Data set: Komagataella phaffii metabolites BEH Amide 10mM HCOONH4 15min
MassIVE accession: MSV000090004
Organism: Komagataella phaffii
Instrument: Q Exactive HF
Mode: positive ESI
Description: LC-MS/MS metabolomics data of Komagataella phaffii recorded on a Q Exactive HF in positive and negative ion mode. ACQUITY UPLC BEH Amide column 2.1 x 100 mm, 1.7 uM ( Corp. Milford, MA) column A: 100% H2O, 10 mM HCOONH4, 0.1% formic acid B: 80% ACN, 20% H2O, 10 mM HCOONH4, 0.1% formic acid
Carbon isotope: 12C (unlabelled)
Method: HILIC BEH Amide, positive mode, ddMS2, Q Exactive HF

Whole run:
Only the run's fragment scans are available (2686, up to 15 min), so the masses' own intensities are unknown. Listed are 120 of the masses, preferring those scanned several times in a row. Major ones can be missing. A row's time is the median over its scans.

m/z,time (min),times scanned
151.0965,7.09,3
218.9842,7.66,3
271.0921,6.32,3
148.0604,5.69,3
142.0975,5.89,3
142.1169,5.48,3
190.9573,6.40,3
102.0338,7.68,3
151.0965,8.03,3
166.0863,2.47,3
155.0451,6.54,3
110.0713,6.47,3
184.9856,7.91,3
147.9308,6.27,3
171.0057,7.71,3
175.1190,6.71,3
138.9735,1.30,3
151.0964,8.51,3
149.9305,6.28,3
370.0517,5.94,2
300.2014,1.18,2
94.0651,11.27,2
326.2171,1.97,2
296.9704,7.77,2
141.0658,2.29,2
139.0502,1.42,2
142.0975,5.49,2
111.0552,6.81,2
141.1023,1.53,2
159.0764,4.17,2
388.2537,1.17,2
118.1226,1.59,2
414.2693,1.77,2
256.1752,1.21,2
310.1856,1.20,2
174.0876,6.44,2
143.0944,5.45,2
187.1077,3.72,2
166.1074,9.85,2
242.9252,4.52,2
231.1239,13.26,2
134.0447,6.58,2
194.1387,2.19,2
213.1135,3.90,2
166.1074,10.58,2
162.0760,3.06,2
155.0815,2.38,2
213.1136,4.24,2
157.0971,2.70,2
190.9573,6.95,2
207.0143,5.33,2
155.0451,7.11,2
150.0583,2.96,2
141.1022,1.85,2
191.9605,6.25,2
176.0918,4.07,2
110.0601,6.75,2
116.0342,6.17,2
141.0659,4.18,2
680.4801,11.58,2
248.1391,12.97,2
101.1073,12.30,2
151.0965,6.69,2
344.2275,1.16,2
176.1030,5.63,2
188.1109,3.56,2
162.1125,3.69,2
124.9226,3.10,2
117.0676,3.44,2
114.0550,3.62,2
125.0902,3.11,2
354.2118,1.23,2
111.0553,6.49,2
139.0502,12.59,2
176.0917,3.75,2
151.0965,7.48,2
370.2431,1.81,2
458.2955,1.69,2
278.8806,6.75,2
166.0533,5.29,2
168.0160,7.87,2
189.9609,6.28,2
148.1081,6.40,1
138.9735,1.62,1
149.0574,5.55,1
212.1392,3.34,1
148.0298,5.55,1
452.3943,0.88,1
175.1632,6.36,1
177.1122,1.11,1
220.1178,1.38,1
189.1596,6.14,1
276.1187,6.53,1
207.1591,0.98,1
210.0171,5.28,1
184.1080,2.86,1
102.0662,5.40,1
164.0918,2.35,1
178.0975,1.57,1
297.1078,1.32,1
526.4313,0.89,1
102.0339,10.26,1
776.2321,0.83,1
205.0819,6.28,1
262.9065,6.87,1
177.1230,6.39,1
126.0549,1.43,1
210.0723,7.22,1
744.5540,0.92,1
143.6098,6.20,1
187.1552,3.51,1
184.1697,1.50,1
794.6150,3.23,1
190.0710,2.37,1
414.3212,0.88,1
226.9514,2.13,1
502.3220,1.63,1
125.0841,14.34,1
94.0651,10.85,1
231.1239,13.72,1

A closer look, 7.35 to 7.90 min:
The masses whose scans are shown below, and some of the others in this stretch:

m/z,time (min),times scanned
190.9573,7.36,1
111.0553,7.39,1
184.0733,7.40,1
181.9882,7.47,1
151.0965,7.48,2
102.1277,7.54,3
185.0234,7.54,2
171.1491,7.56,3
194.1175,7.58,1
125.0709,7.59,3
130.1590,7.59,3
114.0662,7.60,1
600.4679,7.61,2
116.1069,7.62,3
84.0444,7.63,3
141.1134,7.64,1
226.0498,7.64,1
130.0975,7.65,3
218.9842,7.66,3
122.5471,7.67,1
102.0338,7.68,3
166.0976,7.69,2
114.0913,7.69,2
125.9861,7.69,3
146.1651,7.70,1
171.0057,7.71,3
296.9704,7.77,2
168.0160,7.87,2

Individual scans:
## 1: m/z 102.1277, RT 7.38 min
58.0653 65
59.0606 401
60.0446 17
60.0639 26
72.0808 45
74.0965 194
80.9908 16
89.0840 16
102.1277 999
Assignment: Composition C6H16N+; not identified further.

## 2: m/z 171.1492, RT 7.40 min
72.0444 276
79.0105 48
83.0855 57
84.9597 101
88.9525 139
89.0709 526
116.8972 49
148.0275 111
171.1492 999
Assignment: Tentatively 3-Cyclohexyl-1,1-dimethylurea, CN(C)C(=O)NC1CCCCC1 or a related isomer (C9H18N2O, [M+H]+). Confidence 0.55.
Annotated peaks: 72.0444 = C3H6NO+ (loss of C6H13N); 83.0855 = C6H11+ (loss of C3H8N2O); 89.0709 = C3H9N2O+ (loss of C6H10); 171.1492 = C9H19N2O+ precursor
Ranked candidates for C9H18N2O [M+H]+: 3-Cyclohexyl-1,1-dimethylurea, CN(C)C(=O)NC1CCCCC1, p=0.32; not listed, p=0.68

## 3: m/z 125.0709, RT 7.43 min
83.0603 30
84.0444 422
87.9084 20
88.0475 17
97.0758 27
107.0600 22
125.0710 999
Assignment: Composition C6H9N2O+; not identified further. Confidence 1.00.
Annotated peaks: 83.0603 = C4H7N2+ (loss of C2H2O); 84.0444 = C4H6NO+ (loss of C2H3N); 97.0758 = C5H9N2+ (loss of CO); 107.0600 = C6H7N2+ (loss of H2O); 125.0710 = C6H9N2O+ precursor

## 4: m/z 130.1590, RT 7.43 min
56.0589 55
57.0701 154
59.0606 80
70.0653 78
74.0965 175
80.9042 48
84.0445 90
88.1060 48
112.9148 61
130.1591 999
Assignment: Composition C8H20N+; not identified further.

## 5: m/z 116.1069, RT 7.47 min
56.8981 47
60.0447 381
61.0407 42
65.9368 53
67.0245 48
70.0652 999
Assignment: Composition C6H14NO+; not identified further. Confidence 0.99.
Annotated peaks: 60.0447 = C2H6NO+ (loss of C4H8); 70.0652 = C4H8N+ (loss of C2H6O)

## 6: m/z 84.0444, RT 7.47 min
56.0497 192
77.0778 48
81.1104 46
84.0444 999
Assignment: Ion C4H6NO+, likely [M+H]+ of C4H5NO; structure open. Confidence 0.90.
Annotated peaks: 56.0497 = C3H6N+ (loss of CO); 84.0444 = C4H6NO+ precursor

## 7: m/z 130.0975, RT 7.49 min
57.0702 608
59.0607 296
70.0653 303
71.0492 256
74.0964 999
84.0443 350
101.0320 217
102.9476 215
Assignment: Composition C5H12N3O+; not identified further. Confidence 0.99.
Annotated peaks: 57.0702 = C4H9+ (loss of CH3N3O); 59.0607 = C2H7N2+ (loss of C3H5NO); 70.0653 = C4H8N+ (loss of CH4N2O); 71.0492 = C4H7O+ (loss of CH5N3); 74.0964 = C4H12N+ (loss of CN2O); 84.0443 = C4H6NO+ (loss of CH6N2)

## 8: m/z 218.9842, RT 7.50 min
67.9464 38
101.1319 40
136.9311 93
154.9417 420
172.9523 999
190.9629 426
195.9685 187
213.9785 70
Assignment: Likely inorganic or metal-containing ion. Confidence 0.80.

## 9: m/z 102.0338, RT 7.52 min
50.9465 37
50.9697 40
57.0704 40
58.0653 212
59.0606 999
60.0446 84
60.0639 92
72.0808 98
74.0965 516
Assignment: No formula scored well. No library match.

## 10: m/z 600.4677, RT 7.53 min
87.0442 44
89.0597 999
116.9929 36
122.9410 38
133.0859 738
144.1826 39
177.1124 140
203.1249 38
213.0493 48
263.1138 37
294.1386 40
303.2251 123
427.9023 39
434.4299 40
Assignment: Tentatively Polidocanol, CCCCCCCCCCCCOCCOCCOCCOCCOCCOCCOCCOCCOCCO or a related isomer (C30H62O10, [M+NH4]+). This spectrum alone may not be enough to confirm it. Confidence 0.51.
Annotated peaks: 87.0442 = C4H7O2+; 89.0597 = C4H9O2+; 133.0859 = C6H13O3+; 177.1124 = C8H17O4+

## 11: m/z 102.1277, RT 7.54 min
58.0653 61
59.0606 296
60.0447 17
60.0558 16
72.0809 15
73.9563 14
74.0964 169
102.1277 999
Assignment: Composition C6H16N+; not identified further.

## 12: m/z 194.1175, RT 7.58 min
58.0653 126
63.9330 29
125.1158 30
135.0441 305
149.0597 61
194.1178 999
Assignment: Ion C11H16NO2+, likely [M+H]+ of C11H15NO2; structure open. Confidence 0.93.
Annotated peaks: 58.0653 = C3H8N+; 135.0441 = C8H7O2+ (loss of C3H9N); 149.0597 = C9H9O2+ (loss of C2H7N); 194.1178 = C11H16NO2+ precursor
Ranked candidates for C11H15NO2 [M+H]+: 1,3-Benzodioxolylbutanamine, CCC(N)Cc1ccc2c(c1)OCO2, p=0.13; not listed, p=0.87

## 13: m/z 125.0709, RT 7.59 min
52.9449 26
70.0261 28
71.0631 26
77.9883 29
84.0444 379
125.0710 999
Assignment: Composition C6H9N2O+; not identified further. Confidence 0.98.
Annotated peaks: 84.0444 = C4H6NO+ (loss of C2H3N); 125.0710 = C6H9N2O+ precursor

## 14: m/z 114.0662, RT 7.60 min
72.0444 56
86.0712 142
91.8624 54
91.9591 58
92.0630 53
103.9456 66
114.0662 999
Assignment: Ion C4H8N3O+, likely [M+H]+ of C4H7N3O; structure open.

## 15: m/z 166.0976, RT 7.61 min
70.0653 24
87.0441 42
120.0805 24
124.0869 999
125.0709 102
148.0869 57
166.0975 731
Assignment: Ion C8H12N3O+, likely [M+H]+ of C8H11N3O; structure open. Confidence 0.99. Class: Organonitrogen compounds.
Annotated peaks: 124.0869 = C6H10N3+ (loss of C2H2O); 125.0709 = C6H9N2O+ (loss of C2H3N); 148.0869 = C8H10N3+ (loss of H2O); 166.0975 = C8H12N3O+ precursor
Ranked candidates for C8H11N3O [M+H]+: N-(4,6-dimethylpyrimidin-2-yl)acetamide, CC(=O)Nc1nc(C)cc(C)n1, p=0.05; N-(2,5-dimethylpyrimidin-4-yl)acetamide, CC(=O)Nc1nc(C)ncc1C (in silico), p=0.05; not listed, p=0.90

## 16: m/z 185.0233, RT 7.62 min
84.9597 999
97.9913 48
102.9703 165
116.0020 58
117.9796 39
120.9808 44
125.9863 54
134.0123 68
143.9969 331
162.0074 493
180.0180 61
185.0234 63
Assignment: Reads as calcium adduct ion (CaC5H9N2O3+). Confidence 0.93.

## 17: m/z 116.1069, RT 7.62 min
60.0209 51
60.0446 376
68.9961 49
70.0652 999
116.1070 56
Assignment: Composition C6H14NO+; not identified further. Confidence 1.00.
Annotated peaks: 60.0446 = C2H6NO+ (loss of C4H8); 70.0652 = C4H8N+ (loss of C2H6O); 116.1070 = C6H14NO+ precursor

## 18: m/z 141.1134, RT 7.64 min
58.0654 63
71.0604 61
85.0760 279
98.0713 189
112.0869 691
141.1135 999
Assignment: Neutral formula C6H12N4 ([M+H]+); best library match Methenamine, SMILES C1N2CN3CN1CN(C2)C3. Belongs to Organoheterocyclic compounds > Triazinanes.
Annotated peaks: 58.0654 = C3H8N+ (loss of C3H5N3); 71.0604 = C3H7N2+ (loss of C3H6N2); 85.0760 = C4H9N2+ (loss of C2H4N2); 98.0713 = C4H8N3+ (loss of C2H5N); 112.0869 = C5H10N3+ (loss of CH3N); 141.1135 = C6H13N4+ precursor

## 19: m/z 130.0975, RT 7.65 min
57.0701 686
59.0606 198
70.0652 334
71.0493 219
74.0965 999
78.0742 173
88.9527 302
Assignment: Composition C5H12N3O+; not identified further. Confidence 0.99.
Annotated peaks: 57.0701 = C4H9+ (loss of CH3N3O); 59.0606 = C2H7N2+ (loss of C3H5NO); 70.0652 = C4H8N+ (loss of CH4N2O); 71.0493 = C4H7O+ (loss of CH5N3); 74.0965 = C4H12N+ (loss of CN2O)

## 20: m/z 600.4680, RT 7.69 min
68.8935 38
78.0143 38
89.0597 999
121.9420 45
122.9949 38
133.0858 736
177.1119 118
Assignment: Polidocanol, CCCCCCCCCCCCOCCOCCOCCOCCOCCOCCOCCOCCOCCO or a close isomer (C30H62O10, [M+NH4]+). Confidence 0.97. Class: Organooxygen compounds.
Annotated peaks: 89.0597 = C4H9O2+; 133.0858 = C6H13O3+; 177.1119 = C8H17O4+
Ranked candidates for C30H62O10 [M+NH4]+: Polidocanol, CCCCCCCCCCCCOCCOCCOCCOCCOCCOCCOCCOCCOCCO, p=0.44; not listed, p=0.56

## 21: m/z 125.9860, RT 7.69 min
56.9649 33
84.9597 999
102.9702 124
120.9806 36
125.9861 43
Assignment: Reads as calcium adduct ion (CaC3H4NO2+). Confidence 0.65.

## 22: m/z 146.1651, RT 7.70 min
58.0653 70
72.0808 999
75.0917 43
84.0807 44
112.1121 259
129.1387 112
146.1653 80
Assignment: C7H19N3, seen as [M+H]+. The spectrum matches spermidine, NCCCCNCCCN (MSI level 2). Class: Organonitrogen compounds.
Annotated peaks: 58.0653 = C3H8N+ (loss of C4H12N2); 72.0808 = C4H10N+ from *CCCCN; 75.0917 = C3H11N2+ (loss of C4H9N); 129.1387 = C7H17N2+ (loss of NH3); 146.1653 = C7H20N3+ precursor

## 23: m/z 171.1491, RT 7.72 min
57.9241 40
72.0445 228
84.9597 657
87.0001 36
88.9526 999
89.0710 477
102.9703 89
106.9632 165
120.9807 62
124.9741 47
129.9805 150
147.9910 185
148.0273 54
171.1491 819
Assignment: Ion formula probably C9H19N2O+. This spectrum alone may not be enough to confirm it. Some main peaks are unassigned, so the spectrum may be mixed.

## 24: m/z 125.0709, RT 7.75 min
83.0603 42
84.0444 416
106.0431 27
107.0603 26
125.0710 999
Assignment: Composition C6H9N2O+; not identified further. Confidence 1.00.
Annotated peaks: 83.0603 = C4H7N2+ (loss of C2H2O); 84.0444 = C4H6NO+ (loss of C2H3N); 107.0603 = C6H7N2+ (loss of H2O); 125.0710 = C6H9N2O+ precursor

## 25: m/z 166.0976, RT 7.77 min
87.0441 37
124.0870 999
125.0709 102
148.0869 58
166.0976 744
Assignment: Ion C8H12N3O+, likely [M+H]+ of C8H11N3O; structure open. Confidence 0.99. Class: Organonitrogen compounds.
Annotated peaks: 124.0870 = C6H10N3+ (loss of C2H2O); 125.0709 = C6H9N2O+ (loss of C2H3N); 148.0869 = C8H10N3+ (loss of H2O); 166.0976 = C8H12N3O+ precursor
Ranked candidates for C8H11N3O [M+H]+: N-(4,6-dimethylpyrimidin-2-yl)acetamide, CC(=O)Nc1nc(C)cc(C)n1, p=0.05; N-(2,5-dimethylpyrimidin-4-yl)acetamide, CC(=O)Nc1nc(C)ncc1C (in silico), p=0.05; not listed, p=0.90

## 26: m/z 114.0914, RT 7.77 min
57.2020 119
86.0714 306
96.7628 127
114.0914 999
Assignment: Ion formula probably C6H12NO+. This scan alone may not settle the call.

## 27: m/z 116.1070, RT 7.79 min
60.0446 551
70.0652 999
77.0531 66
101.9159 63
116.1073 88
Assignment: Composition C6H14NO+; not identified further. Confidence 1.00.
Annotated peaks: 60.0446 = C2H6NO+ (loss of C4H8); 70.0652 = C4H8N+ (loss of C2H6O); 116.1073 = C6H14NO+ precursor

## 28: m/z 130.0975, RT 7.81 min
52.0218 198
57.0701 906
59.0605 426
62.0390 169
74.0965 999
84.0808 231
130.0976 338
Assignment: Composition C5H12N3O+; not identified further. Confidence 0.99.
Annotated peaks: 57.0701 = C4H9+ (loss of CH3N3O); 59.0605 = C2H7N2+ (loss of C3H5NO); 74.0965 = C4H12N+ (loss of CN2O); 130.0976 = C5H12N3O+ precursor

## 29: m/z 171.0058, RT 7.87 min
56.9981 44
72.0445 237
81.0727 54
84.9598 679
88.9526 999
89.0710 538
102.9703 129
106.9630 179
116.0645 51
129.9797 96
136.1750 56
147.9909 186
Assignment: Likely inorganic or metal-containing ion. Confidence 0.80.

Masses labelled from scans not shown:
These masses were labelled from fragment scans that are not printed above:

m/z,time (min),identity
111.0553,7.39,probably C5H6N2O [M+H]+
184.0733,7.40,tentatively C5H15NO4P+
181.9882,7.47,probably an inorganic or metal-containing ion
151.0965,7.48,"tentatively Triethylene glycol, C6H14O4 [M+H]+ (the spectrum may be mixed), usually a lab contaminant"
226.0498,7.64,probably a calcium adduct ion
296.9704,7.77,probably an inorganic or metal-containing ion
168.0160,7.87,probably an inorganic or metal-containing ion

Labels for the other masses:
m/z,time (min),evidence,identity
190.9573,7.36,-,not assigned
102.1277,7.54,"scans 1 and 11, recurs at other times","probably C6H16N+ (perhaps background, or a peak's tail)"
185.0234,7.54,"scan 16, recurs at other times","probably a calcium adduct ion (perhaps background, or a peak's tail)"
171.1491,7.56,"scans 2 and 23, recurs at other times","tentatively 3-Cyclohexyl-1,1-dimethylurea or an isomer, C9H18N2O [M+H]+ (perhaps background, or a peak's tail)"
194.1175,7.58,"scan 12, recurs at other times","probably C11H15NO2 [M+H]+ (perhaps background, or a peak's tail)"
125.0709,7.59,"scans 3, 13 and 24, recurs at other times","C6H9N2O+ (perhaps background, or a peak's tail)"
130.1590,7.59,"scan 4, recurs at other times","probably C8H20N+ (perhaps background, or a peak's tail)"
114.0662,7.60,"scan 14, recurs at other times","probably C4H7N3O [M+H]+ (perhaps background, or a peak's tail)"
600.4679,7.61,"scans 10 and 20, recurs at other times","Polidocanol or an isomer, C30H62O10 [M+NH4]+, usually a lab contaminant (perhaps background, or a peak's tail)"
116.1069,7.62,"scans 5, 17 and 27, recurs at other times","C6H14NO+ (perhaps background, or a peak's tail)"
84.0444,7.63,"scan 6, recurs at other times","probably C4H5NO [M+H]+ (perhaps background, or a peak's tail)"
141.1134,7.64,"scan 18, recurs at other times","putatively Methenamine, C6H12N4 [M+H]+, usually a lab contaminant (perhaps background, or a peak's tail)"
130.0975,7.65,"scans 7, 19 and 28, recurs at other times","C5H12N3O+ (perhaps background, or a peak's tail)"
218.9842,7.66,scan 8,probably an inorganic or metal-containing ion
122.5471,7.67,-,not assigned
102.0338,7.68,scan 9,not assigned
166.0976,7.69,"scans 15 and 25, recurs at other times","probably C8H11N3O [M+H]+ (perhaps background, or a peak's tail)"
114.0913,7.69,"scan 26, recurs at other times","tentatively C6H12NO+ (perhaps background, or a peak's tail)"
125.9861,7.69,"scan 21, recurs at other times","probably a calcium adduct ion (perhaps background, or a peak's tail)"
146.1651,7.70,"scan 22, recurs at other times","putatively spermidine, C7H19N3 [M+H]+ (perhaps background, or a peak's tail)"
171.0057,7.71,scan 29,probably an inorganic or metal-containing ion